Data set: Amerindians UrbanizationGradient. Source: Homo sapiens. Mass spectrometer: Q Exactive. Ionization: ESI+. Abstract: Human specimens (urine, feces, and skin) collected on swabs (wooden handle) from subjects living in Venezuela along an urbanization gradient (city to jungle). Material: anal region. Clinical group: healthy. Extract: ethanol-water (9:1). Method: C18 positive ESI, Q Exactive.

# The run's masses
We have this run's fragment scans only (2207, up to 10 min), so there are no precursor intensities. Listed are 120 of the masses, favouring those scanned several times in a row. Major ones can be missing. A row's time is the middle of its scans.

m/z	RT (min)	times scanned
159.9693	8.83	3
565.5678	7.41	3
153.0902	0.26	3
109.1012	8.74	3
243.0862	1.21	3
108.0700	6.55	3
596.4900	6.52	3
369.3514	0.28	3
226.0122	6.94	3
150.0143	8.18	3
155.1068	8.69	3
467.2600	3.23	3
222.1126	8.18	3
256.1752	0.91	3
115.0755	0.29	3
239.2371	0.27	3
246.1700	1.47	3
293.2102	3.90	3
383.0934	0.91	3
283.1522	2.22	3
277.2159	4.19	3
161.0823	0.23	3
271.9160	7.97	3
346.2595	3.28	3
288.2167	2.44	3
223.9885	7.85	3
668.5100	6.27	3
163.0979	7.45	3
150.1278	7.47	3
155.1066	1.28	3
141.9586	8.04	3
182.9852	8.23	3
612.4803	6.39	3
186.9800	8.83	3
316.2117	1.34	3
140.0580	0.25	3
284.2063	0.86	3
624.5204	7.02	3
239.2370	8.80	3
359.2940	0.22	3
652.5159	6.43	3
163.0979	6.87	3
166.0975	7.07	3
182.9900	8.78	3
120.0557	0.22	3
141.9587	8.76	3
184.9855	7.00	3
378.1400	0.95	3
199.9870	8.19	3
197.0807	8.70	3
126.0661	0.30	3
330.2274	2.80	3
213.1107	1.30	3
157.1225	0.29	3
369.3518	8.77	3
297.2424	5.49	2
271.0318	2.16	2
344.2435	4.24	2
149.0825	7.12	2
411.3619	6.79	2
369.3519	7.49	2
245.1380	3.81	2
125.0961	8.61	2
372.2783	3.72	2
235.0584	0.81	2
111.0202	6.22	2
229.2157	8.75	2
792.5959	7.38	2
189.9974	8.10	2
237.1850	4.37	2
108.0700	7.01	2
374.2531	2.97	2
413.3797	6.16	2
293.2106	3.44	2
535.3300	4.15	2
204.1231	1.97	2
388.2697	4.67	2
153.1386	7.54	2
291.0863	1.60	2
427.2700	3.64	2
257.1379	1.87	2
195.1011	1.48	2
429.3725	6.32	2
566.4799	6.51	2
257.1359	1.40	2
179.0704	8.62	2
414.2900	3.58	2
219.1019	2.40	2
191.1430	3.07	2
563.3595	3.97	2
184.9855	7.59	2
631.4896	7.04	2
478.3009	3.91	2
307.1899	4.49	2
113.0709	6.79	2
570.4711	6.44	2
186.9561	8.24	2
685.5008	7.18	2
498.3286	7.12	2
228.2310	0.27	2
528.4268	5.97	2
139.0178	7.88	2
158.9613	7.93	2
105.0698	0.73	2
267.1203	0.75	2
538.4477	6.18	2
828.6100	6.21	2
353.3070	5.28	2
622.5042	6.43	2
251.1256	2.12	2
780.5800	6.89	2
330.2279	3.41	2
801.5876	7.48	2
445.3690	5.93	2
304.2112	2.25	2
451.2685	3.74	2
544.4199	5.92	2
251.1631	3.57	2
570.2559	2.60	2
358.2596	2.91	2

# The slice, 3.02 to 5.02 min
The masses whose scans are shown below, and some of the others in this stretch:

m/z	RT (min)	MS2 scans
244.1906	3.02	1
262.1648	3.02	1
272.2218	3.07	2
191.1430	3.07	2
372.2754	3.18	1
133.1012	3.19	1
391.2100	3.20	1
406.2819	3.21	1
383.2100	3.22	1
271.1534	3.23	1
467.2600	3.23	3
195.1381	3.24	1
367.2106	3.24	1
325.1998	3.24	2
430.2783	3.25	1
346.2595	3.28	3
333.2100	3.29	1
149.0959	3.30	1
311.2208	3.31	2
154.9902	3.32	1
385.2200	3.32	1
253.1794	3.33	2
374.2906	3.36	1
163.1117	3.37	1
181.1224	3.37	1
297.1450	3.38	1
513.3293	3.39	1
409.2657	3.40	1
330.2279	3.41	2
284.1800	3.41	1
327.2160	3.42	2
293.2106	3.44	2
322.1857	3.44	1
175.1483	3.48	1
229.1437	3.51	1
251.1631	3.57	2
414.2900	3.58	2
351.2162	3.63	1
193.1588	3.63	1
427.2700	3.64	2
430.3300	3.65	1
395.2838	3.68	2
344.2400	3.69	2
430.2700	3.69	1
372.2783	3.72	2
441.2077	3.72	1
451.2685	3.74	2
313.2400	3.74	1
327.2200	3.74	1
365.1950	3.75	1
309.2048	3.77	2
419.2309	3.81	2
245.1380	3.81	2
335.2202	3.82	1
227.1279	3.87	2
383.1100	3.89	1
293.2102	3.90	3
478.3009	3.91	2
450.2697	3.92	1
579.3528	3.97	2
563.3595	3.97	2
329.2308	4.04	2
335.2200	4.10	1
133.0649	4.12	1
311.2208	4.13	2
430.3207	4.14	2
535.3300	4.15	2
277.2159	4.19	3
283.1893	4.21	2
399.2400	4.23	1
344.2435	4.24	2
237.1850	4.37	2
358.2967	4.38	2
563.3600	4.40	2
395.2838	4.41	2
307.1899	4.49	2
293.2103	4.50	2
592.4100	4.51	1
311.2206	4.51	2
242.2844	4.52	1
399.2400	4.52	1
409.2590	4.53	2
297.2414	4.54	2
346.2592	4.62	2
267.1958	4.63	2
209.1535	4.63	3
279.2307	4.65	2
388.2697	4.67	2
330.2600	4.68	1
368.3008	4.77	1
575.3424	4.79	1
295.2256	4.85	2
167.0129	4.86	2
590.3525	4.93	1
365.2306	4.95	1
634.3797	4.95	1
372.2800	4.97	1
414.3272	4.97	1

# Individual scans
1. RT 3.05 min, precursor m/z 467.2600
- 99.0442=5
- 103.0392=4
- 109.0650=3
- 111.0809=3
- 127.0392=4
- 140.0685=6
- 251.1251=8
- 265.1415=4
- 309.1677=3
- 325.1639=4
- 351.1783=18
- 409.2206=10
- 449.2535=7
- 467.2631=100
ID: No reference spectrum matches. No confident formula. Low-mass fragments fit 111.0809 C7H11O+, 103.0392 C4H7O3+.

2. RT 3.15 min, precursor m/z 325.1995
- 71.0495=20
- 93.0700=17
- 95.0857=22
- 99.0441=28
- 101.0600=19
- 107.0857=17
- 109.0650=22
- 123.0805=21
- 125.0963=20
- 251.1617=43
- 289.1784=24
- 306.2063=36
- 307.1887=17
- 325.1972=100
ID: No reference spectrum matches. No confident formula. Neutral losses: H2O to 307.1887, 2 H2O to 289.1784. Low-mass fragments fit 107.0857 C8H11+, 95.0857 C7H11+, 93.0700 C7H9+, 71.0495 C4H7O+.

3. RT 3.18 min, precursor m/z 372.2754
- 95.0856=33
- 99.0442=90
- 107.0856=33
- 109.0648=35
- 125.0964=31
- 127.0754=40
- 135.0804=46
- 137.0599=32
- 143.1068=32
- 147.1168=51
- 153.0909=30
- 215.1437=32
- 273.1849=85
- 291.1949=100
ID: C20H38NO5+; most likely C20H34O5 as [M+NH4]+. No structure assigned. A better scan would help confirm this. (p = 0.77).
Fragment ions:
95.0856: C7H11+
99.0442: C5H7O2+
107.0856: C8H11+
109.0648: C7H9O+
127.0754: C7H11O2+
135.0804: C9H11O+
137.0599: C8H9O2+
143.1068: C8H15O2+
147.1168: C11H15+
153.0909: C9H13O2+
273.1849: C18H25O2+
291.1949: C18H27O3+

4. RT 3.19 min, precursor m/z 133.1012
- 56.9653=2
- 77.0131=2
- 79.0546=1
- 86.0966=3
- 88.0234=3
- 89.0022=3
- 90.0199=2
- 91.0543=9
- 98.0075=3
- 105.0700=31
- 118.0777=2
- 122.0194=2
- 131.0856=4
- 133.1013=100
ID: C10H13+; most likely C10H14O as [M+H-H2O]+. No structure assigned. A better scan would help confirm this. (p = 0.89).
Fragment ions:
79.0546: C6H7+ (loss of C4H6)
91.0543: C7H7+ (loss of C3H6)
105.0700: C8H9+ (loss of C2H4)

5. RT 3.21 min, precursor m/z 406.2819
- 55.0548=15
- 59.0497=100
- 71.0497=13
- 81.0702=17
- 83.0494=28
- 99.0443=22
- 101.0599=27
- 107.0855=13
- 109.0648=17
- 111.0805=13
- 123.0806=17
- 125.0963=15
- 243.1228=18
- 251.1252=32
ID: Ion formula probably C20H40NO7+. A better scan would help confirm this. (p = 0.72).
Fragment ions:
55.0548: C4H7+
59.0497: C3H7O+
71.0497: C4H7O+
81.0702: C6H9+
83.0494: C5H7O+
99.0443: C5H7O2+
101.0599: C5H9O2+
107.0855: C8H11+
109.0648: C7H9O+
111.0805: C7H11O+

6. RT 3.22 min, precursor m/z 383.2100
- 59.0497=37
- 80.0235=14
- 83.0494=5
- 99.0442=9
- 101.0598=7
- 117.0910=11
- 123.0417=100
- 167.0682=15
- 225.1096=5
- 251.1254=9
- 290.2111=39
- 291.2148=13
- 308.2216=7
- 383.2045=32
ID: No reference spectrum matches. No confident formula. Low-mass fragments fit 80.0235 C3H2N3+, 59.0497 C3H7O+.

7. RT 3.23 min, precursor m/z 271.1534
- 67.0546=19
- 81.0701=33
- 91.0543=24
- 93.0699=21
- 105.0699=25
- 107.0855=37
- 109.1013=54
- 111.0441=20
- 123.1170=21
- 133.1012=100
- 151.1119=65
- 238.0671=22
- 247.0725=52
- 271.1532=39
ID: The ion is C14H23O5+. A better scan would help confirm this. (p = 0.96).
Fragment ions:
67.0546: C5H7+
81.0701: C6H9+
91.0543: C7H7+
93.0699: C7H9+
105.0699: C8H9+
107.0855: C8H11+
109.1013: C8H13+
111.0441: C6H7O2+
123.1170: C9H15+
151.1119: C10H15O+
271.1532: C14H23O5+ (precursor)

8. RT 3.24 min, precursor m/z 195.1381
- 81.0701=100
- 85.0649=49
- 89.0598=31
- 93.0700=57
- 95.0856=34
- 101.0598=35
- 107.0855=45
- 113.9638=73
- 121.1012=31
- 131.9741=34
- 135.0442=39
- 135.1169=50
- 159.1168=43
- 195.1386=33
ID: C12H19O2+; most likely C12H18O2 as [M+H]+. No structure assigned. (p = 0.75).
Fragment ions:
81.0701: C6H9+
85.0649: C5H9O+
93.0700: C7H9+
95.0856: C7H11+
101.0598: C5H9O2+ (loss of C7H10)
107.0855: C8H11+ (loss of C4H8O2)
135.1169: C10H15+ (loss of C2H4O2)
159.1168: C12H15+ (loss of 2 H2O)
195.1386: C12H19O2+ (precursor)

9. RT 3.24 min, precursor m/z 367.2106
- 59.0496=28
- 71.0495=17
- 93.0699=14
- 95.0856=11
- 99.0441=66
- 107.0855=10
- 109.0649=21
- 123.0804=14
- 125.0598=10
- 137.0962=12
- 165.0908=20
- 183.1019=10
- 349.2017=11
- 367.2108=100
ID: Ion formula probably C20H31O6+. (p = 0.67).
Fragment ions:
59.0496: C3H7O+
71.0495: C4H7O+
93.0699: C7H9+
95.0856: C7H11+
99.0441: C5H7O2+
107.0855: C8H11+
109.0649: C7H9O+
125.0598: C7H9O2+
137.0962: C9H13O+
165.0908: C10H13O2+
183.1019: C10H15O3+
349.2017: C20H29O5+ (loss of H2O)
367.2108: C20H31O6+ (precursor)

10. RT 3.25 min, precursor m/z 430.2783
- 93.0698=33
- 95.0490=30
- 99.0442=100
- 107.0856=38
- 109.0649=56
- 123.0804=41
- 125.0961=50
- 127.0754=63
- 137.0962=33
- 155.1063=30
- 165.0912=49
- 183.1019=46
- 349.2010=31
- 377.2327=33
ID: C22H40NO7+; most likely C22H36O7 as [M+NH4]+. No structure assigned. A better scan would help confirm this. (p = 0.77).
Fragment ions:
93.0698: C7H9+
95.0490: C6H7O+
99.0442: C5H7O2+
107.0856: C8H11+
109.0649: C7H9O+
127.0754: C7H11O2+
137.0962: C9H13O+
155.1063: C9H15O2+
165.0912: C10H13O2+
183.1019: C10H15O3+
349.2010: C20H29O5+
377.2327: C22H33O5+ (loss of 2 H2O + NH3)

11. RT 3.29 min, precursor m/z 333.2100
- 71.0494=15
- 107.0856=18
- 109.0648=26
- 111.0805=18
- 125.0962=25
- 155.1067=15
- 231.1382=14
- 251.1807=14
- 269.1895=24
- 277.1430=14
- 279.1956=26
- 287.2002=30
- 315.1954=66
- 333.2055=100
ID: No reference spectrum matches. No confident formula. Low-mass fragments fit 107.0856 C8H11+, 71.0494 C4H7O+.

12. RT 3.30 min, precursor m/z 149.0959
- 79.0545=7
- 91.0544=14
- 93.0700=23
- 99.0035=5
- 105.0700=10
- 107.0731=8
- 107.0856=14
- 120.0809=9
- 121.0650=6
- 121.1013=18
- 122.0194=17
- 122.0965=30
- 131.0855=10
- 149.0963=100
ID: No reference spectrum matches. No confident formula. Neutral losses: H2O to 131.0855, C2H4 to 121.0650, C2H2O to 107.0856. Low-mass fragments fit 131.0855 C10H11+, 120.0809 C8H10N+, 107.0856 C8H11+, 105.0700 C8H9+, 93.0700 C7H9+, 91.0544 C7H7+, 79.0545 C6H7+. Possible markers: 120.0809 (phenylalanine immonium), 91.0544 (benzyl or tropylium).

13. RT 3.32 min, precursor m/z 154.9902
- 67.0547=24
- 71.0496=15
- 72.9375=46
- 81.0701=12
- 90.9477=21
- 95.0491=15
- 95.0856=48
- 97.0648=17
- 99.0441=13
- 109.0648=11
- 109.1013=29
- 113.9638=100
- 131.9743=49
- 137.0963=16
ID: Reads as iron adduct ion (FeC4H7N2O+). (p = 0.95)

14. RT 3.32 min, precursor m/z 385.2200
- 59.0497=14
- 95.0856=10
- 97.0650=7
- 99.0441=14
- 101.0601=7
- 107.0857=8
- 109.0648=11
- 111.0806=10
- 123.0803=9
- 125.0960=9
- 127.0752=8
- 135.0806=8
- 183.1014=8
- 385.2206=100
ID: Ion formula probably C20H33O7+. This ion alone may not settle the call. (p = 0.72).
Fragment ions:
59.0497: C3H7O+
95.0856: C7H11+
97.0650: C6H9O+
99.0441: C5H7O2+
101.0601: C5H9O2+
107.0857: C8H11+
109.0648: C7H9O+
111.0806: C7H11O+
127.0752: C7H11O2+
135.0806: C9H11O+
183.1014: C10H15O3+
385.2206: C20H33O7+ (precursor)

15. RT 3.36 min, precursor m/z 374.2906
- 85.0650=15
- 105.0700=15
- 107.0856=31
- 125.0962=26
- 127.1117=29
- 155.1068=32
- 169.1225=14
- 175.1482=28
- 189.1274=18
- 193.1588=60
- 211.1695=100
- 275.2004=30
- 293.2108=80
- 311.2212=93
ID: Ion formula probably C20H40NO5+. A better scan would help confirm this. (p = 0.66).
Fragment ions:
85.0650: C5H9O+
105.0700: C8H9+
107.0856: C8H11+
127.1117: C8H15O+
155.1068: C9H15O2+
169.1225: C10H17O2+
175.1482: C13H19+
189.1274: C13H17O+
193.1588: C13H21O+
211.1695: C13H23O2+
275.2004: C18H27O2+
293.2108: C18H29O3+
311.2212: C18H31O4+

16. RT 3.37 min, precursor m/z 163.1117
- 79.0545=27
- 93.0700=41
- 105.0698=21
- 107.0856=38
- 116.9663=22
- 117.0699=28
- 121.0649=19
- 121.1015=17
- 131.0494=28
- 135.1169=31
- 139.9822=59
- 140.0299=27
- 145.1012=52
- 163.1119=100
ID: The ion is C11H15O+. (p = 1.00).
Fragment ions:
79.0545: C6H7+ (loss of C5H8O)
93.0700: C7H9+ (loss of C4H6O)
105.0698: C8H9+ (loss of C3H6O)
107.0856: C8H11+ (loss of C3H4O)
117.0699: C9H9+ (loss of C2H6O)
121.0649: C8H9O+ (loss of C3H6)
135.1169: C10H15+ (loss of CO)
145.1012: C11H13+ (loss of H2O)
163.1119: C11H15O+ (precursor)

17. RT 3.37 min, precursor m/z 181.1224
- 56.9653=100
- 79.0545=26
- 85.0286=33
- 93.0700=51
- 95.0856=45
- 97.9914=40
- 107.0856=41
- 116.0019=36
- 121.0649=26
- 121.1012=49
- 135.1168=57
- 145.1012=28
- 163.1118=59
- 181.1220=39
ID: The ion is C11H17O2+. (p = 1.00).
Fragment ions:
79.0545: C6H7+
85.0286: C4H5O2+ (loss of C7H12)
93.0700: C7H9+ (loss of C4H8O2)
95.0856: C7H11+ (loss of C4H6O2)
107.0856: C8H11+ (loss of C3H6O2)
121.0649: C8H9O+ (loss of C3H8O)
135.1168: C10H15+ (loss of CH2O2)
145.1012: C11H13+ (loss of 2 H2O)
163.1118: C11H15O+ (loss of H2O)
181.1220: C11H17O2+ (precursor)

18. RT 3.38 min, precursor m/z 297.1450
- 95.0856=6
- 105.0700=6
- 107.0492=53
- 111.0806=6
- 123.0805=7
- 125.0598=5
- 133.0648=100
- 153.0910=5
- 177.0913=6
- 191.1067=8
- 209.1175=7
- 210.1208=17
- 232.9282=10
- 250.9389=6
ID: Ion formula probably C17H22NaO3+. This ion alone may not settle the call. (p = 0.80).
Fragment ions:
95.0856: C7H11+
105.0700: C8H9+
107.0492: C7H7O+
111.0806: C7H11O+
125.0598: C7H9O2+
133.0648: C9H9O+
153.0910: C9H13O2+
177.0913: C11H13O2+
191.1067: C12H15O2+
209.1175: C12H17O3+ (loss of C5H5Na)

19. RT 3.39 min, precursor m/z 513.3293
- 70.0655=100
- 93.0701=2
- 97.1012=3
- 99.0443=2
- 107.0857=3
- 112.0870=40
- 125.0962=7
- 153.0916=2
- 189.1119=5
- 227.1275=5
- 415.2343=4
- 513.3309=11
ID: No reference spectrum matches. Formula candidates: C25H45N4O7+ 0.32. Low-mass fragments fit 70.0655 C4H8N+. Possible markers: 70.0655 (proline immonium).

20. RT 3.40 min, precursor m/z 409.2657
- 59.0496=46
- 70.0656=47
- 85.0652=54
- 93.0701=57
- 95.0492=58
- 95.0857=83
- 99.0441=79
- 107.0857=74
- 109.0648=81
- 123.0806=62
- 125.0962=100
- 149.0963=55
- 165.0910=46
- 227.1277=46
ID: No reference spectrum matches. No confident formula. Low-mass fragments fit 107.0857 C8H11+, 95.0857 C7H11+, 93.0701 C7H9+, 85.0652 C5H9O+, 70.0656 C4H8N+, 59.0496 C3H7O+. Possible markers: 70.0656 (proline immonium).

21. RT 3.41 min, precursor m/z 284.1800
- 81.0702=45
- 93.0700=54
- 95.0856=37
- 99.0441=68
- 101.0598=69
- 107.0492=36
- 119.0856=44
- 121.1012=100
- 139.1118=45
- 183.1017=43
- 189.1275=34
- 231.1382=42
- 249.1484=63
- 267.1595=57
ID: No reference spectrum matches. No confident formula. Low-mass fragments fit 119.0856 C9H11+, 95.0856 C7H11+, 93.0700 C7H9+, 81.0702 C6H9+.

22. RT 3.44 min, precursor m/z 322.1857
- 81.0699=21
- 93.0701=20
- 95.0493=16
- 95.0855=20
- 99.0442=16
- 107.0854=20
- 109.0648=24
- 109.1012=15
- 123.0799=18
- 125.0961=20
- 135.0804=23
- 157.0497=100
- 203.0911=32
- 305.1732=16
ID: C14H28NO7+; most likely C14H24O7 as [M+NH4]+. No structure assigned. A better scan would help confirm this. (p = 0.77).
Fragment ions:
81.0699: C6H9+
93.0701: C7H9+
95.0493: C6H7O+
95.0855: C7H11+
99.0442: C5H7O2+
107.0854: C8H11+
109.0648: C7H9O+
109.1012: C8H13+
135.0804: C9H11O+
157.0497: C7H9O4+
203.0911: C9H15O5+

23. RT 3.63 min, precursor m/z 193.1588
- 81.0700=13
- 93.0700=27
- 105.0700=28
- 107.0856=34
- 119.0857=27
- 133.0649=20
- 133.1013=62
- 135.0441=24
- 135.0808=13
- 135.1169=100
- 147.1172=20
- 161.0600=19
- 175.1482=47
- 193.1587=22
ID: C13H21O+; most likely C13H20O as [M+H]+. No structure assigned. (p = 0.78).
Fragment ions:
81.0700: C6H9+
93.0700: C7H9+
105.0700: C8H9+ (loss of C5H12O)
107.0856: C8H11+ (loss of C5H10O)
119.0857: C9H11+ (loss of C4H10O)
135.0808: C9H11O+ (loss of C4H10)
135.1169: C10H15+ (loss of C3H6O)
147.1172: C11H15+ (loss of C2H6O)
175.1482: C13H19+ (loss of H2O)
193.1587: C13H21O+ (precursor)
Candidates for C13H20O [M+H]+, with the chance of each:
Ionone, CC(=O)C=CC1C(C)=CCCC1(C)C (0.09)
1-(3-methyl-6-prop-1-en-2-ylcyclohex-2-en-1-yl)propan-2-one, C=C(C)C1CCC(C)=CC1CC(C)=O (0.05)
pseudoionone, CC(=O)C=CC=C(C)CCC=C(C)C (0.04)
none of these (0.82)

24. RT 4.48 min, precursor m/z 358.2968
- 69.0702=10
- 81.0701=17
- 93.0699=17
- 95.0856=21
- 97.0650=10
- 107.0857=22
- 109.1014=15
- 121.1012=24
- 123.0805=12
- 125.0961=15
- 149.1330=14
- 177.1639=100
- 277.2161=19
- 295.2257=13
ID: C20H40NO4+; most likely C20H36O4 as [M+NH4]+. No structure assigned. (p = 0.76).
Fragment ions:
69.0702: C5H9+
81.0701: C6H9+
93.0699: C7H9+
95.0856: C7H11+
97.0650: C6H9O+
107.0857: C8H11+
109.1014: C8H13+
149.1330: C11H17+
177.1639: C13H21+
277.2161: C18H29O2+
295.2257: C18H31O3+

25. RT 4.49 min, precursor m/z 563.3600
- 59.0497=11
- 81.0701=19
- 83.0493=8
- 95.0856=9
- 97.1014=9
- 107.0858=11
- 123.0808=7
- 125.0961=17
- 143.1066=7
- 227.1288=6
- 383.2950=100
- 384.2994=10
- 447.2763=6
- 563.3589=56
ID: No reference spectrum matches. Formula candidates: C32H51O8+ 0.20. Neutral losses: C6H12O6 to 383.2950. Low-mass fragments fit 107.0858 C8H11+, 97.1014 C7H13+, 95.0856 C7H11+, 81.0701 C6H9+, 59.0497 C3H7O+.

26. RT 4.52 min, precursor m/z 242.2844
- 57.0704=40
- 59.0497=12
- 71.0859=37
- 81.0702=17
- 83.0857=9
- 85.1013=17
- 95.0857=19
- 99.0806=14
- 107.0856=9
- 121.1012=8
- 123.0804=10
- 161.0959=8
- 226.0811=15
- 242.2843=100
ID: The ion is C16H36N+.

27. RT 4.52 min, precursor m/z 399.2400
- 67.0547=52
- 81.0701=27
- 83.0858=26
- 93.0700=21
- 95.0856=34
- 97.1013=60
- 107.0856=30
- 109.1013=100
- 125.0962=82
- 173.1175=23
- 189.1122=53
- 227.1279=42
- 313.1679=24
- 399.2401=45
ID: Ion formula probably C21H35O7+. A better scan would help confirm this. (p = 0.73).
Fragment ions:
67.0547: C5H7+
81.0701: C6H9+
83.0858: C6H11+
93.0700: C7H9+
95.0856: C7H11+
97.1013: C7H13+
107.0856: C8H11+
109.1013: C8H13+
173.1175: C9H17O3+
189.1122: C9H17O4+
227.1279: C12H19O4+
399.2401: C21H35O7+ (precursor)

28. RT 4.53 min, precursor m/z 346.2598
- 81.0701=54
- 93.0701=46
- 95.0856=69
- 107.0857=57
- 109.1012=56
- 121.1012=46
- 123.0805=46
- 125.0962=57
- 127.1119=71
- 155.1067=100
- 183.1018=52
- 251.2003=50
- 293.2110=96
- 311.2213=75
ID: C18H36NO5+; most likely C18H32O5 as [M+NH4]+. No structure assigned. (p = 0.82).
Fragment ions:
81.0701: C6H9+
93.0701: C7H9+
95.0856: C7H11+
107.0857: C8H11+
109.1012: C8H13+
127.1119: C8H15O+
155.1067: C9H15O2+
183.1018: C10H15O3+
251.2003: C16H27O2+
293.2110: C18H29O3+ (loss of 2 H2O + NH3)
311.2213: C18H31O4+ (loss of H2O + NH3)

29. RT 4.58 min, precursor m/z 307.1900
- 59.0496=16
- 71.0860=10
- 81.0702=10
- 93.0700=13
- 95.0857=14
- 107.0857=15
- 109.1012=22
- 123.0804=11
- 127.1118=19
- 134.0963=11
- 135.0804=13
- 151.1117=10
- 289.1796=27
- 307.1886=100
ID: The ion is C18H27O4+. A better scan would help confirm this. (p = 0.93).
Fragment ions:
59.0496: C3H7O+
71.0860: C5H11+
81.0702: C6H9+
93.0700: C7H9+
95.0857: C7H11+
107.0857: C8H11+
109.1012: C8H13+
127.1118: C8H15O+
135.0804: C9H11O+
151.1117: C10H15O+
289.1796: C18H25O3+ (loss of H2O)
307.1886: C18H27O4+ (precursor)

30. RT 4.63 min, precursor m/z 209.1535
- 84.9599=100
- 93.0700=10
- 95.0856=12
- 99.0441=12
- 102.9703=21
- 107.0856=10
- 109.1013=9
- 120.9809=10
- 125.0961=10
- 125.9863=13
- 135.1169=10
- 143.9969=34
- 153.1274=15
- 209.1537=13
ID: The ion is C13H21O2+. A better scan would help confirm this. Much of the strong signal is not assigned to this ion.

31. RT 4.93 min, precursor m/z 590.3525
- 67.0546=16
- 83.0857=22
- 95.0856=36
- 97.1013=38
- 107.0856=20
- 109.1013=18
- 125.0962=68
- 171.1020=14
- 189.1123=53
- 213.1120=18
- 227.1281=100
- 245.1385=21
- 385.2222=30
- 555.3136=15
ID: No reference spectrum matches. Formula candidates: C29H52NO11+ 0.30. Neutral losses: H2O + NH3 to 555.3136. Low-mass fragments fit 109.1013 C8H13+, 107.0856 C8H11+, 97.1013 C7H13+, 95.0856 C7H11+, 83.0857 C6H11+, 67.0546 C5H7+.

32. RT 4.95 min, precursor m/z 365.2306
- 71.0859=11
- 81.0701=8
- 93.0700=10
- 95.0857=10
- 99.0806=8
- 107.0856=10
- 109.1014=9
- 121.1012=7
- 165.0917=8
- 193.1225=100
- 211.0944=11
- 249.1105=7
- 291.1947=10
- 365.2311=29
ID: C21H33O5+; most likely C21H32O5 as [M+H]+. No structure assigned. A better scan would help confirm this. (p = 0.83).
Fragment ions:
71.0859: C5H11+
81.0701: C6H9+
93.0700: C7H9+
95.0857: C7H11+
99.0806: C6H11O+
107.0856: C8H11+
109.1014: C8H13+
165.0917: C10H13O2+
193.1225: C12H17O2+
291.1947: C18H27O3+ (loss of C3H6O2)
365.2311: C21H33O5+ (precursor)
Candidates for C21H32O5 [M+H]+, with the chance of each:
CC(C)=CCC(O)C1(O)C(O)=C(C(=O)CC(C)C)C(=O)C1CC=C(C)C (0.20)
CCC(C)C(=O)C1=C(O)C(O)(C(O)CC=C(C)C)C(CC=C(C)C)C1=O (0.10)
CC(C)=CCC1=C(O)C(O)(CCC(C)C)C(=O)C(C(=O)CC(C)C)=C1O (0.03)
none of these (0.67)

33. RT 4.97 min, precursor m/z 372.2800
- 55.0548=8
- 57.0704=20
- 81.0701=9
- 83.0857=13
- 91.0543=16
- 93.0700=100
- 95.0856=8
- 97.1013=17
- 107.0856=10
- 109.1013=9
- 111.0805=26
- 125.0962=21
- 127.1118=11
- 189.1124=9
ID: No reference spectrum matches. No confident formula. Low-mass fragments fit 109.1013 C8H13+, 107.0856 C8H11+, 97.1013 C7H13+, 95.0856 C7H11+, 93.0700 C7H9+, 91.0543 C7H7+, 83.0857 C6H11+, 81.0701 C6H9+, 57.0704 C4H9+, 55.0548 C4H7+. Possible markers: 91.0543 (benzyl or tropylium).

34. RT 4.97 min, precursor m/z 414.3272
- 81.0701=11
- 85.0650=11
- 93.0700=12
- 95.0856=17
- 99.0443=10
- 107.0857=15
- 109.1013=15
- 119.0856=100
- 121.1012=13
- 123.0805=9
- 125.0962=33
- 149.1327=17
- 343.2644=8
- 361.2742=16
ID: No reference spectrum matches. No confident formula. Low-mass fragments fit 149.1327 C11H17+, 119.0856 C9H11+, 109.1013 C8H13+, 107.0857 C8H11+, 95.0856 C7H11+, 93.0700 C7H9+, 81.0701 C6H9+.

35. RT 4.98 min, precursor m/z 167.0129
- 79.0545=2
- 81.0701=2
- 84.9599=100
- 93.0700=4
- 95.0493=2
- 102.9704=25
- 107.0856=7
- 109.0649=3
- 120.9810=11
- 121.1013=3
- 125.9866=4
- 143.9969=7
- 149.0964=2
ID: Reads as inorganic or metal-containing ion. (p = 0.80)

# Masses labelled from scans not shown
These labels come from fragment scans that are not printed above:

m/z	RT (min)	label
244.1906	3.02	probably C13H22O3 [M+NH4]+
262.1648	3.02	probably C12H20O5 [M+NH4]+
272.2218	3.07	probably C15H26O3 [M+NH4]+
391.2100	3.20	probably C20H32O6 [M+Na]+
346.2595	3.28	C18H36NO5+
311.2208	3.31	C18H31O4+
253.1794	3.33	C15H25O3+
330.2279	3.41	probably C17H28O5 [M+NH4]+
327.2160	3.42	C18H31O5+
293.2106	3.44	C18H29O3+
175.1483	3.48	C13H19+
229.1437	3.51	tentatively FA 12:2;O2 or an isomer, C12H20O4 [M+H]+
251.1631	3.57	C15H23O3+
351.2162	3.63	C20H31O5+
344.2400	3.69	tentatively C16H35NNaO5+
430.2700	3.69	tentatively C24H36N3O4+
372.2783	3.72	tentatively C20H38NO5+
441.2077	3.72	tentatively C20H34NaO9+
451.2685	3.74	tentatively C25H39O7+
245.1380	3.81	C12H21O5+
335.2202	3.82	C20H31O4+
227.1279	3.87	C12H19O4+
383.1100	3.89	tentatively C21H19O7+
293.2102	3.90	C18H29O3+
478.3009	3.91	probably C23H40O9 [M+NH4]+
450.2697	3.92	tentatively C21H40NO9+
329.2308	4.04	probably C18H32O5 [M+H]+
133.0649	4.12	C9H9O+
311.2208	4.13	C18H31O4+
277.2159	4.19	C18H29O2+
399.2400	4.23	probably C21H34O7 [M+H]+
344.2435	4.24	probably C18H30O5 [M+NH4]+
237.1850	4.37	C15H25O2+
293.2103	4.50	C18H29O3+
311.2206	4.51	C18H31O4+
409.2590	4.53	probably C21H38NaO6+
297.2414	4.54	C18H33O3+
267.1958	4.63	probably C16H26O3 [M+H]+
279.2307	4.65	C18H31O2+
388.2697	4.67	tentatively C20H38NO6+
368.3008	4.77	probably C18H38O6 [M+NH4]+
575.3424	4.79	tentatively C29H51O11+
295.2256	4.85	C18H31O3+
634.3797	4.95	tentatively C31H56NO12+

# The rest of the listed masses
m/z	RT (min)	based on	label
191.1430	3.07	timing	probably [M+H-2H2O]+ of the molecule that gives 244.1906 (C13H22O3)
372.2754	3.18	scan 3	probably C20H34O5 [M+NH4]+
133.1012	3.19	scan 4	probably C10H14O [M+H-H2O]+
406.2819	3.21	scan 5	tentatively C20H40NO7+
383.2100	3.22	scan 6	unknown
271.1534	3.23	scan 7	probably C14H23O5+
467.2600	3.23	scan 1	unknown
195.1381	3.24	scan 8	probably C12H18O2 [M+H]+
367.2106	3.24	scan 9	tentatively C20H31O6+
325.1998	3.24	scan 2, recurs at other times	unknown (perhaps background, or a peak's tail)
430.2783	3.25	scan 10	probably C22H36O7 [M+NH4]+
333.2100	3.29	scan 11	unknown
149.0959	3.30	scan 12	unknown
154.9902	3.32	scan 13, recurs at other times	probably an iron adduct ion (perhaps background, or a peak's tail)
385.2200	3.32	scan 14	tentatively C20H33O7+
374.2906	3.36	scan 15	tentatively C20H40NO5+
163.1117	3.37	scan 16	C11H15O+
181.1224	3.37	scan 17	C11H17O2+
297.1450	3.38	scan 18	tentatively C17H22NaO3+
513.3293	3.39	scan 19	unknown
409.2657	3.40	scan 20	unknown
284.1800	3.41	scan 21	unknown
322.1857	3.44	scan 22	probably C14H24O7 [M+NH4]+
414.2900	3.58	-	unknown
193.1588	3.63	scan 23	probably C13H20O [M+H]+
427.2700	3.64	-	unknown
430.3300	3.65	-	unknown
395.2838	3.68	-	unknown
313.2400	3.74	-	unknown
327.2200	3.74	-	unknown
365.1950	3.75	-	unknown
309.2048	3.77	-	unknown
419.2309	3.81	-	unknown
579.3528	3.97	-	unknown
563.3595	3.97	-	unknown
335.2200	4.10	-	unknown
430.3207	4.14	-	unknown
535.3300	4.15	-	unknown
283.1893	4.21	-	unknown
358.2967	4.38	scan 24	probably C20H36O4 [M+NH4]+
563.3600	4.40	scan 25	unknown
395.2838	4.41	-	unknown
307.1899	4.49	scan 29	probably C18H27O4+
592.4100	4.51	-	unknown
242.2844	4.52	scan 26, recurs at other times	probably C16H36N+ (perhaps background, or a peak's tail)
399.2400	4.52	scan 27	tentatively C21H35O7+
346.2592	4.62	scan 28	probably C18H32O5 [M+NH4]+
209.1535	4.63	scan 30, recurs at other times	probably C13H21O2+ (the spectrum may be mixed) (perhaps background, or a peak's tail)
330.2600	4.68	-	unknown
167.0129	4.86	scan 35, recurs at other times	probably an inorganic or metal-containing ion (perhaps background, or a peak's tail)
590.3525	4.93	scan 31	unknown
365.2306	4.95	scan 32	probably C21H32O5 [M+H]+
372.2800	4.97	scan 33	unknown
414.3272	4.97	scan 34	unknown

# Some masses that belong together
- At 3.02 min, 2 masses probably come from one molecule, C13H22O3: 244.1906 [M+NH4]+ and 191.1430 [M+H-2H2O]+.